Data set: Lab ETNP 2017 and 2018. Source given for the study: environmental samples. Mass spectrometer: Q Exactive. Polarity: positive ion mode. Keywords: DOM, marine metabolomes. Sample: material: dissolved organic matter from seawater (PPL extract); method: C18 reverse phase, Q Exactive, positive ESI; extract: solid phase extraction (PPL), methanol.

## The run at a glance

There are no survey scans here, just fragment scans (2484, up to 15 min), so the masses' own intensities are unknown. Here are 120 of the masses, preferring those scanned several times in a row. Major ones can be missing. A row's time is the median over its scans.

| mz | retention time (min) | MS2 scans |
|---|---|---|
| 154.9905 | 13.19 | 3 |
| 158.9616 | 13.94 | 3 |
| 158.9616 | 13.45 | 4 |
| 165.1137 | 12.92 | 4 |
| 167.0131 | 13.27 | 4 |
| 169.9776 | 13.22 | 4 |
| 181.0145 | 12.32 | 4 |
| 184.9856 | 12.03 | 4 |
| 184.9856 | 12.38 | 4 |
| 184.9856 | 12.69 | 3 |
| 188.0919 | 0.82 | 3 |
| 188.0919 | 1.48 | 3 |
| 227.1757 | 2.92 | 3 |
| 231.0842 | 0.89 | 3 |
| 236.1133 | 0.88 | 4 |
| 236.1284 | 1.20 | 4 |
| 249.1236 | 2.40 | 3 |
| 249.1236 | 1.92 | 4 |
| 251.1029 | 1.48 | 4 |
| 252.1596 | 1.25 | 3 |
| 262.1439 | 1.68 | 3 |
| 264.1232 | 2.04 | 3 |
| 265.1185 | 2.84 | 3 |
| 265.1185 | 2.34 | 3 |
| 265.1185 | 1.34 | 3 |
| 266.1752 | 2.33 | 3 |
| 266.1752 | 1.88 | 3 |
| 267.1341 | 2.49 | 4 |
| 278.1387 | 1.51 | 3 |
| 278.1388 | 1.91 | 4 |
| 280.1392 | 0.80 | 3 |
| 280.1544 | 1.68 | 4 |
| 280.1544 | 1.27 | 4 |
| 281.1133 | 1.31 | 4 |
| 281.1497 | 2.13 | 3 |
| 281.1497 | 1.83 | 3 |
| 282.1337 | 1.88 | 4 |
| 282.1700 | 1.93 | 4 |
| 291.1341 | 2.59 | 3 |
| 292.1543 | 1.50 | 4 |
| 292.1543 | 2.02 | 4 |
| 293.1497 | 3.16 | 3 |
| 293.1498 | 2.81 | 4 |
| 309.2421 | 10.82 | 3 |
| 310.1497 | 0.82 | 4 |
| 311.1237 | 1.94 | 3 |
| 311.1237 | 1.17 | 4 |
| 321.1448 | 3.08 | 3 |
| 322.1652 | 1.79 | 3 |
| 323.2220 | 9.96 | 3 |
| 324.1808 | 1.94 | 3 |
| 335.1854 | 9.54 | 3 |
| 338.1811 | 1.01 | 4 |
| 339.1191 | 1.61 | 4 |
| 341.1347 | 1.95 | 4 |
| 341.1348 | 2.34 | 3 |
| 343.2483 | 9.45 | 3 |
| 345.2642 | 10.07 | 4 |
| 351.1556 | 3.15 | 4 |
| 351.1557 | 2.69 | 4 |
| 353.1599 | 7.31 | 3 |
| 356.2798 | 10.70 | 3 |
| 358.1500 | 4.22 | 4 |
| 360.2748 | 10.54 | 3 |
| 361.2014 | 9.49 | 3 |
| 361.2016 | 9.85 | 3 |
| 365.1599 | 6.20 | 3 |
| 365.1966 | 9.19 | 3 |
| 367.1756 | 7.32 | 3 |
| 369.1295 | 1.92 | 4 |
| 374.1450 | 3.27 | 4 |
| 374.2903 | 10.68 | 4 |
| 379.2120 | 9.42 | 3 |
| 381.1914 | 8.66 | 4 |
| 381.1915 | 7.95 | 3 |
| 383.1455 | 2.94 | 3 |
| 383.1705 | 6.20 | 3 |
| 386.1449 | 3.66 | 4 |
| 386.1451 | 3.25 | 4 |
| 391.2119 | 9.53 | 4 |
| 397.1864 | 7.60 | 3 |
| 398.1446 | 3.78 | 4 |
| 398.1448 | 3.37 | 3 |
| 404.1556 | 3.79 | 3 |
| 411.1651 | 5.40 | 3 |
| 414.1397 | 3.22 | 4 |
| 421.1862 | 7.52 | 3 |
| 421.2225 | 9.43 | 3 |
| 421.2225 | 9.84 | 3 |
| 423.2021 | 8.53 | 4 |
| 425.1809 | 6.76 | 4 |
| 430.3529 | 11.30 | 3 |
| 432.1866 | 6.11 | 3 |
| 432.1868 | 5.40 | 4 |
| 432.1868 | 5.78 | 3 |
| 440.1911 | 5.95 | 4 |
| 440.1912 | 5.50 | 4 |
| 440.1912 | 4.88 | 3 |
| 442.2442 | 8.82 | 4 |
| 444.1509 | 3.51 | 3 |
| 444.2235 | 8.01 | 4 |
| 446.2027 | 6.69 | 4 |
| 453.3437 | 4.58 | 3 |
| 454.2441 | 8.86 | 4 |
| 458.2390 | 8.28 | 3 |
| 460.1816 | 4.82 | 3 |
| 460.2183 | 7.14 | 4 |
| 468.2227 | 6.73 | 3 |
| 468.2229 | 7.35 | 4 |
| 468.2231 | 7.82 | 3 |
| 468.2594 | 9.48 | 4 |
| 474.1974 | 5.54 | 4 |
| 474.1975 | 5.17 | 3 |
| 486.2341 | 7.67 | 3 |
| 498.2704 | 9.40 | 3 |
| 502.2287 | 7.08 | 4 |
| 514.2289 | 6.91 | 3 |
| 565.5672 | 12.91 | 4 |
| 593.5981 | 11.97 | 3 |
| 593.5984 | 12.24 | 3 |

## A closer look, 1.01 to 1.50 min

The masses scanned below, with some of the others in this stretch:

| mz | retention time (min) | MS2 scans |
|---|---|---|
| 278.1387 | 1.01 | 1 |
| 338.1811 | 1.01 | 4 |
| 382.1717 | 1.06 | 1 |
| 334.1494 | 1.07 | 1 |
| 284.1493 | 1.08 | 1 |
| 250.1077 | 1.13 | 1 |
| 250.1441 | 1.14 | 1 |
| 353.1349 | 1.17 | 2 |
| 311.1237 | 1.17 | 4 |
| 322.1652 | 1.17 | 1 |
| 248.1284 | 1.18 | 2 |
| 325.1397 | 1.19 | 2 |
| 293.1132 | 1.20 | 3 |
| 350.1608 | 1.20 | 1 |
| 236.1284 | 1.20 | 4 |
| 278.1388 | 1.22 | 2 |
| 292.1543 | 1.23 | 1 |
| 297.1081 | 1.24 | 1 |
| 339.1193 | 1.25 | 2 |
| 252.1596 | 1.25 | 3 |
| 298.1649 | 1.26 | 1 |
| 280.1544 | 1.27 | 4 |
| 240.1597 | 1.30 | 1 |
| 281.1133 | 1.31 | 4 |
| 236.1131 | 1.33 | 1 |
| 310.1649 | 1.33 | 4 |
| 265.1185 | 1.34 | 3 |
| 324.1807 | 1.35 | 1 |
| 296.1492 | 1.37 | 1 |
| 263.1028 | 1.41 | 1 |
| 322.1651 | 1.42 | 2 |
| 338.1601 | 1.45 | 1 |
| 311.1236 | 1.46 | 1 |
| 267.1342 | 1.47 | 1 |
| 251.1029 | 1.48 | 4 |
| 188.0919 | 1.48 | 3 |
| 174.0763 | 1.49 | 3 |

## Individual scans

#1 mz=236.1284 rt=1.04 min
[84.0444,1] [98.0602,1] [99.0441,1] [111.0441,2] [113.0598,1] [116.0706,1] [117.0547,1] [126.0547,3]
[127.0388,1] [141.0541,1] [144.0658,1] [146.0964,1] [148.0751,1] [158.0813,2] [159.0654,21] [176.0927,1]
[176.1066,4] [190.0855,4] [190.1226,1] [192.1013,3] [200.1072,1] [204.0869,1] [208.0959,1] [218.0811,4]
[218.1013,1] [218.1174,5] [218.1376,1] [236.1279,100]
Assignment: Likely formula C13H17NO3 ([M+H]+, ion C13H18NO3+).

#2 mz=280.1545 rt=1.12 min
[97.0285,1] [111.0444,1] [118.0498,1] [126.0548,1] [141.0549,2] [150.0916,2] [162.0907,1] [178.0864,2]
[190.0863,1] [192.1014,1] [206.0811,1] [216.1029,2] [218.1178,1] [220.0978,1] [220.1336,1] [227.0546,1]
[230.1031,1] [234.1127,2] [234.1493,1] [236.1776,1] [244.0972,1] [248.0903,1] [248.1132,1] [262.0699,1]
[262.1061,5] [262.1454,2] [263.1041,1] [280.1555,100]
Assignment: Composition C15H22NO4+; not identified further.
Annotated peaks: 97.0285 = C5H5O2+ | 111.0444 = C6H7O2+ | 118.0498 = C4H8NO3+ | 126.0548 = C6H8NO2+ | 141.0549 = C7H9O3+ | 150.0916 = C9H12NO+ | 162.0907 = C10H12NO+ | 178.0864 = C10H12NO2+ | 190.0863 = C11H12NO2+ | 192.1014 = C11H14NO2+ | 206.0811 = C11H12NO3+ | 216.1029 = C13H14NO2+ | 218.1178 = C13H16NO2+ | 220.0978 = C12H14NO3+ | 220.1336 = C13H18NO2+ | 234.1127 = C13H16NO3+ | 234.1493 = C14H20NO2+ | 280.1555 = C15H22NO4+ precursor

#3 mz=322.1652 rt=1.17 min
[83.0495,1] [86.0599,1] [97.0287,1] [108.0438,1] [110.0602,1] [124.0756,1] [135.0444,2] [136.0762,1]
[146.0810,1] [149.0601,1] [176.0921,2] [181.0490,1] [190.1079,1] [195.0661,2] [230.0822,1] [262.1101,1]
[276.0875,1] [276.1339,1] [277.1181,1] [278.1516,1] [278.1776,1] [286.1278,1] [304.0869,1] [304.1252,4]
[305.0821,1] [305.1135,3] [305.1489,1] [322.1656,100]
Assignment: Tentative composition C17H24NO5+. This scan alone may not settle the call.
Annotated peaks: 83.0495 = C5H7O+ | 86.0599 = C4H8NO+ | 97.0287 = C5H5O2+ | 108.0438 = C6H6NO+ | 110.0602 = C6H8NO+ | 124.0756 = C7H10NO+ | 135.0444 = C8H7O2+ | 136.0762 = C8H10NO+ | 146.0810 = C6H12NO3+ | 149.0601 = C9H9O2+ | 176.0921 = C7H14NO4+ | 181.0490 = C9H9O4+ | 190.1079 = C8H16NO4+ | 195.0661 = C10H11O4+ | 278.1516 = C16H22O4+• | 322.1656 = C17H24NO5+ precursor

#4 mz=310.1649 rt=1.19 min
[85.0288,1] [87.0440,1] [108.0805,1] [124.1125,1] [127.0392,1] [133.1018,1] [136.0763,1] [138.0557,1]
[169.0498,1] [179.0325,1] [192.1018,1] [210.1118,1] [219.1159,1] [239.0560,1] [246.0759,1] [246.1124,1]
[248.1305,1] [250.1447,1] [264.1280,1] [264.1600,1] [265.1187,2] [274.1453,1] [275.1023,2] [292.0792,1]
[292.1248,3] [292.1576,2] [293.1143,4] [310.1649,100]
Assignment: Tentative composition C16H24NO5+. This ion alone may not settle the call.

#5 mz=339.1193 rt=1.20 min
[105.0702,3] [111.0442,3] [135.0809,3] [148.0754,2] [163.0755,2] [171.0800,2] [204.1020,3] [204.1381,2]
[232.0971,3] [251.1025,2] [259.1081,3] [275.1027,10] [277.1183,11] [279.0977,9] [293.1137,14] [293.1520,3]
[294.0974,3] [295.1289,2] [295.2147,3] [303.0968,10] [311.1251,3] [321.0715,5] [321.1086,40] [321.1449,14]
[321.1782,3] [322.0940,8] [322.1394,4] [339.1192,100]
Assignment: Likely formula C15H18N2O7 ([M+H]+, ion C15H19N2O7+).
Annotated peaks: 105.0702 = C8H9+ | 111.0442 = C6H7O2+ | 135.0809 = C9H11O+ | 148.0754 = C9H10NO+ | 163.0755 = C10H11O2+ | 171.0800 = C12H11O+ | 204.1020 = C12H14NO2+ | 204.1381 = C13H18NO+ | 232.0971 = C13H14NO3+ | 251.1025 = C12H15N2O4+ | 259.1081 = C14H15N2O3+ | 275.1027 = C14H15N2O4+ | 277.1183 = C14H17N2O4+ | 279.0977 = C13H15N2O5+ | 293.1137 = C14H17N2O5+ | 294.0974 = C14H16NO6+ | 295.1289 = C14H19N2O5+ | 303.0968 = C15H15N2O5+ | 311.1251 = C14H19N2O6+ | 321.1086 = C15H17N2O6+ | 339.1192 = C15H19N2O7+ precursor

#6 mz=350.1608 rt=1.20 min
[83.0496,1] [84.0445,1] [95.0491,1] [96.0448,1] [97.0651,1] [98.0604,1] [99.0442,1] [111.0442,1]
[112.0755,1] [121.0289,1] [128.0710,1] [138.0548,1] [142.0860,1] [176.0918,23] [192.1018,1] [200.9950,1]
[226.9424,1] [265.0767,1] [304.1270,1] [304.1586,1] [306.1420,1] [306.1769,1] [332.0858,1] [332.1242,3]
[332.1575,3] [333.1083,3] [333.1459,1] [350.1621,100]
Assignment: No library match. Tentative formulas, best first: C18H24NO6+, score 0.53. Under C18H24NO6+: peaks explained: 192.1018 C11H14NO2+, 176.0918 C7H14NO4+, 138.0548 C7H8NO2+, 112.0755 C6H10NO+, 111.0442 C6H7O2+, 98.0604 C5H8NO+.

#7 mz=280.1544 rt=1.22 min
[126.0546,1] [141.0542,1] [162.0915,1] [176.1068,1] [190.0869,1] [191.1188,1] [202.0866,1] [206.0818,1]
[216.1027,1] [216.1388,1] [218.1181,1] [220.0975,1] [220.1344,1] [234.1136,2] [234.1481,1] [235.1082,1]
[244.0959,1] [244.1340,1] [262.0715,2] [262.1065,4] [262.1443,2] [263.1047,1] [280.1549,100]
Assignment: Composition C15H22NO4+; not identified further.
Annotated peaks: 126.0546 = C6H8NO2+ | 141.0542 = C7H9O3+ | 162.0915 = C10H12NO+ | 176.1068 = C11H14NO+ | 190.0869 = C11H12NO2+ | 202.0866 = C12H12NO2+ | 206.0818 = C11H12NO3+ | 216.1027 = C13H14NO2+ | 216.1388 = C14H18NO+ | 218.1181 = C13H16NO2+ | 220.0975 = C12H14NO3+ | 234.1136 = C13H16NO3+ | 234.1481 = C14H20NO2+ | 244.1340 = C15H18NO2+ | 262.1443 = C15H20NO3+ | 280.1549 = C15H22NO4+ precursor

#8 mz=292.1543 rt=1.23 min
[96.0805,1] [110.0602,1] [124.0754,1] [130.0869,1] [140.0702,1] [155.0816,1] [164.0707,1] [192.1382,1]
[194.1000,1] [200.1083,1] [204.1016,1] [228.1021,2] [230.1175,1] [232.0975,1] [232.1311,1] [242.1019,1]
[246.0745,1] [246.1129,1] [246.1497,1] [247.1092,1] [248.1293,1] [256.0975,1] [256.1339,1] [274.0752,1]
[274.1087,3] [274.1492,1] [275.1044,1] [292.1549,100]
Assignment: Likely formula C16H21NO4 ([M+H]+, ion C16H22NO4+).
Structure candidates for C16H21NO4 [M+H]+, most likely first: 4-cyano-4-(3,4-dimethoxyphenyl)-5-methylhexanoic acid, COc1ccc(C(C#N)(CCC(=O)O)C(C)C)cc1OC: 0.38 | not listed: 0.62
Annotated peaks: 96.0805 = C6H10N+ | 110.0602 = C6H8NO+ | 124.0754 = C7H10NO+ | 130.0869 = C6H12NO2+ | 140.0702 = C7H10NO2+ | 164.0707 = C9H10NO2+ | 192.1382 = C12H18NO+ | 204.1016 = C12H14NO2+ | 228.1021 = C14H14NO2+ | 230.1175 = C14H16NO2+ | 232.0975 = C13H14NO3+ | 246.1129 = C14H16NO3+ | 246.1497 = C15H20NO2+ | 248.1293 = C14H18NO3+ | 256.1339 = C16H18NO2+ | 292.1549 = C16H22NO4+ precursor

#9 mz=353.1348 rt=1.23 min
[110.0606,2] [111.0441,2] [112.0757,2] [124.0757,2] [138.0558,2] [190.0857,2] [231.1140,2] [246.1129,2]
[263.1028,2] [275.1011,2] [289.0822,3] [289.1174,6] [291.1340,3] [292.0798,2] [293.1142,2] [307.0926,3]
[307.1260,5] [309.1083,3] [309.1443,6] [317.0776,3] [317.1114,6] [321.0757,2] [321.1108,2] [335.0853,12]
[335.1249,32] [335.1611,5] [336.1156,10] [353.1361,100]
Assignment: Tentative composition C16H21N2O7+. This scan alone may not settle the call.
Annotated peaks: 110.0606 = C6H8NO+ | 111.0441 = C6H7O2+ | 112.0757 = C6H10NO+ | 124.0757 = C7H10NO+ | 138.0558 = C7H8NO2+ | 190.0857 = C11H12NO2+ | 231.1140 = C13H15N2O2+ | 246.1129 = C14H16NO3+ | 263.1028 = C13H15N2O4+ | 289.0822 = C14H13N2O5+ | 289.1174 = C15H17N2O4+ | 291.1340 = C15H19N2O4+ | 293.1142 = C14H17N2O5+ | 307.0926 = C14H15N2O6+ | 309.1083 = C14H17N2O6+ | 309.1443 = C15H21N2O5+ | 335.1249 = C16H19N2O6+ | 353.1361 = C16H21N2O7+ precursor

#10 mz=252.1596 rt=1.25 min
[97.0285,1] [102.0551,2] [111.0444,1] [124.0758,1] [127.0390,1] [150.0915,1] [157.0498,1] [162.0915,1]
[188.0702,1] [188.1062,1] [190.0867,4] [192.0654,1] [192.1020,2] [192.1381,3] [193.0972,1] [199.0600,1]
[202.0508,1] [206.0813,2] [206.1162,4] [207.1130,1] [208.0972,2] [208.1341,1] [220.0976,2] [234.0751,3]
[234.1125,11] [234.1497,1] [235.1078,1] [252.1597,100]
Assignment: Tentative composition C14H22NO3+.

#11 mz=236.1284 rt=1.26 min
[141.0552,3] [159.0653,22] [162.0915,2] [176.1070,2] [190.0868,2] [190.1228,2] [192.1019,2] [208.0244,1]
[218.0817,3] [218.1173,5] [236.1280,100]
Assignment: Tentative composition C13H18NO3+.

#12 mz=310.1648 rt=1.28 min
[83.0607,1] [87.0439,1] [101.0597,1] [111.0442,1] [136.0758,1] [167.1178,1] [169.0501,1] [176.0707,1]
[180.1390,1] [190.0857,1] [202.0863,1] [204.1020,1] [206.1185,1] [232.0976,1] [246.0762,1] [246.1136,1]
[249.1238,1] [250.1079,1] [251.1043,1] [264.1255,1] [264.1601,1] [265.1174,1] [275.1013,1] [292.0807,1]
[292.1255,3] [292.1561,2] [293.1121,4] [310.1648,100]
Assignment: Tentative composition C16H24NO5+.

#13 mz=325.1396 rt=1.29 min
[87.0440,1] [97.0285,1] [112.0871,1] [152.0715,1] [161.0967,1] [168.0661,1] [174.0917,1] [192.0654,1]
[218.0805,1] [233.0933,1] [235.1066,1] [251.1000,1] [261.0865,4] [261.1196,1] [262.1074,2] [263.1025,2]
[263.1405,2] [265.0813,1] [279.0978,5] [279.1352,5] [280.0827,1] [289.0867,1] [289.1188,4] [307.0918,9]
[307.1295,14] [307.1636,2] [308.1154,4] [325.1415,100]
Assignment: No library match. Formula: undetermined. Neutral losses: H2O to 307.1295, 2 H2O to 289.1188, CH2O2 to 279.1352, C2H6O to 279.0978. Fragments with one fitting formula: 168.0661 C8H10NO3+, 97.0285 C5H5O2+, 87.0440 C4H7O2+.

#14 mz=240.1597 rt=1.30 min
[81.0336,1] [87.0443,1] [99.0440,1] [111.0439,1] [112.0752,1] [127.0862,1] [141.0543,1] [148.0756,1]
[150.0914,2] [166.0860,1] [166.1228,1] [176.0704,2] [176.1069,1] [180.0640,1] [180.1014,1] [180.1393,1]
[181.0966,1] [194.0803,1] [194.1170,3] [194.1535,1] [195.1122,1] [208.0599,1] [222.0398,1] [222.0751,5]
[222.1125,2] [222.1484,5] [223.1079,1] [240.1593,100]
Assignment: Likely formula C13H21NO3 ([M+H]+, ion C13H22NO3+). This scan alone may not settle the call.
Annotated peaks: 81.0336 = C5H5O+ | 87.0443 = C4H7O2+ | 99.0440 = C5H7O2+ | 111.0439 = C6H7O2+ | 112.0752 = C6H10NO+ | 141.0543 = C7H9O3+ | 150.0914 = C9H12NO+ | 166.0860 = C9H12NO2+ | 166.1228 = C10H16NO+ | 176.1069 = C11H14NO+ | 180.1014 = C10H14NO2+ | 180.1393 = C11H18NO+ | 194.1170 = C11H16NO2+ | 194.1535 = C12H20NO+ | 222.1484 = C13H20NO2+ | 240.1593 = C13H22NO3+ precursor

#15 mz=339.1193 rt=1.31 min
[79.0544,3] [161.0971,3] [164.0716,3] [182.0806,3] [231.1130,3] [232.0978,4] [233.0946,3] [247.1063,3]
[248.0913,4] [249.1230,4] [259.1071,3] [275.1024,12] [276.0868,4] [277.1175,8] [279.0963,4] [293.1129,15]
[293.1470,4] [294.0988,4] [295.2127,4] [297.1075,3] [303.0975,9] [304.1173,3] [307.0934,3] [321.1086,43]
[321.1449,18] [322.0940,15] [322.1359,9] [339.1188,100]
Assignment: Likely formula C15H18N2O7 ([M+H]+, ion C15H19N2O7+).
Annotated peaks: 79.0544 = C6H7+ | 161.0971 = C11H13O+ | 164.0716 = C9H10NO2+ | 182.0806 = C9H12NO3+ | 231.1130 = C13H15N2O2+ | 232.0978 = C13H14NO3+ | 248.0913 = C13H14NO4+ | 249.1230 = C13H17N2O3+ | 259.1071 = C14H15N2O3+ | 275.1024 = C14H15N2O4+ | 276.0868 = C14H14NO5+ | 277.1175 = C14H17N2O4+ | 279.0963 = C13H15N2O5+ | 293.1129 = C14H17N2O5+ | 297.1075 = C13H17N2O6+ | 303.0975 = C15H15N2O5+ | 307.0934 = C14H15N2O6+ | 321.1086 = C15H17N2O6+ | 339.1188 = C15H19N2O7+ precursor

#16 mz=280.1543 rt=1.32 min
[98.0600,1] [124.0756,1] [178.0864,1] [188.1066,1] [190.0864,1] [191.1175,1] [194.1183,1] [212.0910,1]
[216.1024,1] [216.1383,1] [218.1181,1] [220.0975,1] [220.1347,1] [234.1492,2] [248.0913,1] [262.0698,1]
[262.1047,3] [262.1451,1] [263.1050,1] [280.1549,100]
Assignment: Composition C15H22NO4+; not identified further.
Annotated peaks: 98.0600 = C5H8NO+ | 124.0756 = C7H10NO+ | 178.0864 = C10H12NO2+ | 188.1066 = C12H14NO+ | 190.0864 = C11H12NO2+ | 194.1183 = C11H16NO2+ | 212.0910 = C10H14NO4+ | 216.1024 = C13H14NO2+ | 216.1383 = C14H18NO+ | 218.1181 = C13H16NO2+ | 220.0975 = C12H14NO3+ | 234.1492 = C14H20NO2+ | 280.1549 = C15H22NO4+ precursor

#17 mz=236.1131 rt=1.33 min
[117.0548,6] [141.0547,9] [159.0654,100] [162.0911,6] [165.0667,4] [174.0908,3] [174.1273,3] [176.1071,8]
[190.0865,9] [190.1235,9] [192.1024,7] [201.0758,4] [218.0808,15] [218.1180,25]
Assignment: Likely triacetin, CC(=O)OCC(COC(C)=O)OC(C)=O (C9H14O6, [M+NH4]+).
Structure candidates for C9H14O6 [M+NH4]+, most likely first: triacetin, CC(=O)OCC(COC(C)=O)OC(C)=O: 0.78 | 1,1-diacetyloxypropan-2-yl acetate, CC(=O)OC(C)C(OC(C)=O)OC(C)=O: 0.04 | not listed: 0.18
Annotated peaks: 117.0548 = C5H9O3+ | 141.0547 = C7H9O3+ | 159.0654 = C7H11O4+

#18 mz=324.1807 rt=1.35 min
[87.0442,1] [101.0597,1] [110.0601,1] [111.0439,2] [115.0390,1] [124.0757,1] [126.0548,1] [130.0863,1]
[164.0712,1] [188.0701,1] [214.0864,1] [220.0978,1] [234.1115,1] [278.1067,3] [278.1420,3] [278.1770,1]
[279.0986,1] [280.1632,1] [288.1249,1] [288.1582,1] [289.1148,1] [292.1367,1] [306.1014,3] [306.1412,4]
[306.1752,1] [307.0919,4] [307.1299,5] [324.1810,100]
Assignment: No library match. Formula: undetermined. Fragments with one fitting formula: 130.0863 C6H12NO2+, 124.0757 C7H10NO+, 115.0390 C5H7O3+, 110.0601 C6H8NO+, 101.0597 C5H9O2+, 87.0442 C4H7O2+.

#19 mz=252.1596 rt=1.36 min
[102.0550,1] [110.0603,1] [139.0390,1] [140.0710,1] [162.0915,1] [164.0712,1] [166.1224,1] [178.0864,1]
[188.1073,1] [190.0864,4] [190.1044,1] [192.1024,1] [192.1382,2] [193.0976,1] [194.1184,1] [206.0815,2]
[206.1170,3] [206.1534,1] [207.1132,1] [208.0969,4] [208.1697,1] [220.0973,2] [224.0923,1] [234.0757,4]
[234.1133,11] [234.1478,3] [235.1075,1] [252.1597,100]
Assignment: Tentative composition C14H22NO3+.

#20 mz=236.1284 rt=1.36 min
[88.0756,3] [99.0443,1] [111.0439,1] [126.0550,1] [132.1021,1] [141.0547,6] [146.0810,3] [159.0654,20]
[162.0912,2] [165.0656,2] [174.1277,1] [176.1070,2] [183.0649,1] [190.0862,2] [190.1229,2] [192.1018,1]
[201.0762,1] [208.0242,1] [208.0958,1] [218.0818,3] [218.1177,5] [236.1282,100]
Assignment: Tentative composition C13H18NO3+.

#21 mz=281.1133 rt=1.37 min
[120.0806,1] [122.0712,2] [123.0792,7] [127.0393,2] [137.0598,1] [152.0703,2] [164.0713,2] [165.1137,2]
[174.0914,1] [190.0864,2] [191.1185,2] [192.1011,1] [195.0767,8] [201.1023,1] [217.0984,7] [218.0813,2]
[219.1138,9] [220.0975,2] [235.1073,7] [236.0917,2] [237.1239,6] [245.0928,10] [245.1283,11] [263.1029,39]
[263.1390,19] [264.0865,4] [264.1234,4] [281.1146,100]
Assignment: Likely formula C13H16N2O5 ([M+H]+, ion C13H17N2O5+). This scan alone may not settle the call.
Annotated peaks: 152.0703 = C8H10NO2+ | 164.0713 = C9H10NO2+ | 190.0864 = C11H12NO2+ | 191.1185 = C11H15N2O+ | 195.0767 = C9H11N2O3+ | 218.0813 = C12H12NO3+ | 219.1138 = C12H15N2O2+ | 220.0975 = C12H14NO3+ | 235.1073 = C12H15N2O3+ | 236.0917 = C12H14NO4+ | 237.1239 = C12H17N2O3+ | 245.0928 = C13H13N2O3+ | 263.1029 = C13H15N2O4+ | 264.0865 = C13H14NO5+ | 281.1146 = C13H17N2O5+ precursor

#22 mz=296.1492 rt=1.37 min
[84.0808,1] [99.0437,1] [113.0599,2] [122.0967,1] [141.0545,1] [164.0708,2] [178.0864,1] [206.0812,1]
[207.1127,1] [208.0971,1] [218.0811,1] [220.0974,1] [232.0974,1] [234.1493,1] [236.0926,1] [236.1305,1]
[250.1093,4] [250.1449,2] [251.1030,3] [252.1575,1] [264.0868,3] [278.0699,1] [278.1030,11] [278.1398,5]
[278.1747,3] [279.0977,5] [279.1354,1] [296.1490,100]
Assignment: Composition C15H22NO5+; not identified further. This ion alone may not settle the call.

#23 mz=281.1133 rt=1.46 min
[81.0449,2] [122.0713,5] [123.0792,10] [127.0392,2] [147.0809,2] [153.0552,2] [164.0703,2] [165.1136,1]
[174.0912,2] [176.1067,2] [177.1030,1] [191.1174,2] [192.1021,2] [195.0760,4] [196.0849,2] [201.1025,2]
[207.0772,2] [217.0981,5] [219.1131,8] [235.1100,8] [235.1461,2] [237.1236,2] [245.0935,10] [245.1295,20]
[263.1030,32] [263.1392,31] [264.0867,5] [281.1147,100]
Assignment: Composition C13H17N2O5+; not identified further. This scan alone may not settle the call.

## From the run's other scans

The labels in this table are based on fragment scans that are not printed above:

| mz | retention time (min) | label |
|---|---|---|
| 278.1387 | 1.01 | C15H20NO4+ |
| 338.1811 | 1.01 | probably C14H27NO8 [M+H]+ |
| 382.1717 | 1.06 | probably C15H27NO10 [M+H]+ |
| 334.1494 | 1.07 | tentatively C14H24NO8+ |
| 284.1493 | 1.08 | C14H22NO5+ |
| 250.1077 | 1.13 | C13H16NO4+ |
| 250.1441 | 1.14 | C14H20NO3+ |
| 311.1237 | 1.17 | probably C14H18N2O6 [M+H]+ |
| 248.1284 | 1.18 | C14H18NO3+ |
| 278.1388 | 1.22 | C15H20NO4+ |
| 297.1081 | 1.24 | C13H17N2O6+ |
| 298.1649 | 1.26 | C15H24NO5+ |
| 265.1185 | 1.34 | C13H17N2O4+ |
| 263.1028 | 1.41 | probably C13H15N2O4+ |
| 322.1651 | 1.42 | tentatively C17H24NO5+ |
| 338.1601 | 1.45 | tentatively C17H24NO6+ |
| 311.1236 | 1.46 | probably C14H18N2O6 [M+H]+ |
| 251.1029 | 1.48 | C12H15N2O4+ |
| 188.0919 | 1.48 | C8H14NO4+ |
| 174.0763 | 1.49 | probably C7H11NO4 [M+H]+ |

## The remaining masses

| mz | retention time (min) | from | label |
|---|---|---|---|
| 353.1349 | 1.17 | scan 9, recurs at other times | tentatively C16H21N2O7+ (perhaps background, or a peak's tail) |
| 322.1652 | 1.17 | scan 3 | tentatively C17H24NO5+ |
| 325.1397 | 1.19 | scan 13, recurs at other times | unlabelled (perhaps background, or a peak's tail) |
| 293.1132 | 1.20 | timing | probably [M+H-H2O]+ of the molecule that gives 311.1237 (C14H18N2O6) |
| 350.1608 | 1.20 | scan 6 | unlabelled |
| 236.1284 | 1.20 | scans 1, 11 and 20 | probably C13H17NO3 [M+H]+ |
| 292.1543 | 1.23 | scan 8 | probably C16H21NO4 [M+H]+ |
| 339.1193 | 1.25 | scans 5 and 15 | probably C15H18N2O7 [M+H]+ |
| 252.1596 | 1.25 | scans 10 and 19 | tentatively C14H22NO3+ |
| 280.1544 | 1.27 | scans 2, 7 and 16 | C15H22NO4+ |
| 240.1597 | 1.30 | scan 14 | probably C13H21NO3 [M+H]+ |
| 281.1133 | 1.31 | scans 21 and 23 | probably C13H16N2O5 [M+H]+ |
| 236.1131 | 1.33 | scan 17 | likely triacetin, C9H14O6 [M+NH4]+ |
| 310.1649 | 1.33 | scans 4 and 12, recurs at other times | tentatively C16H24NO5+ (perhaps background, or a peak's tail) |
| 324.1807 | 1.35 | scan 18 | unlabelled |
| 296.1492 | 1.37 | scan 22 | probably C15H22NO5+ |
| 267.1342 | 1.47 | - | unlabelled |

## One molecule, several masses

- At 1.17 min, 2 masses probably come from one molecule, C14H18N2O6: 311.1237 [M+H]+ and 293.1132 [M+H-H2O]+.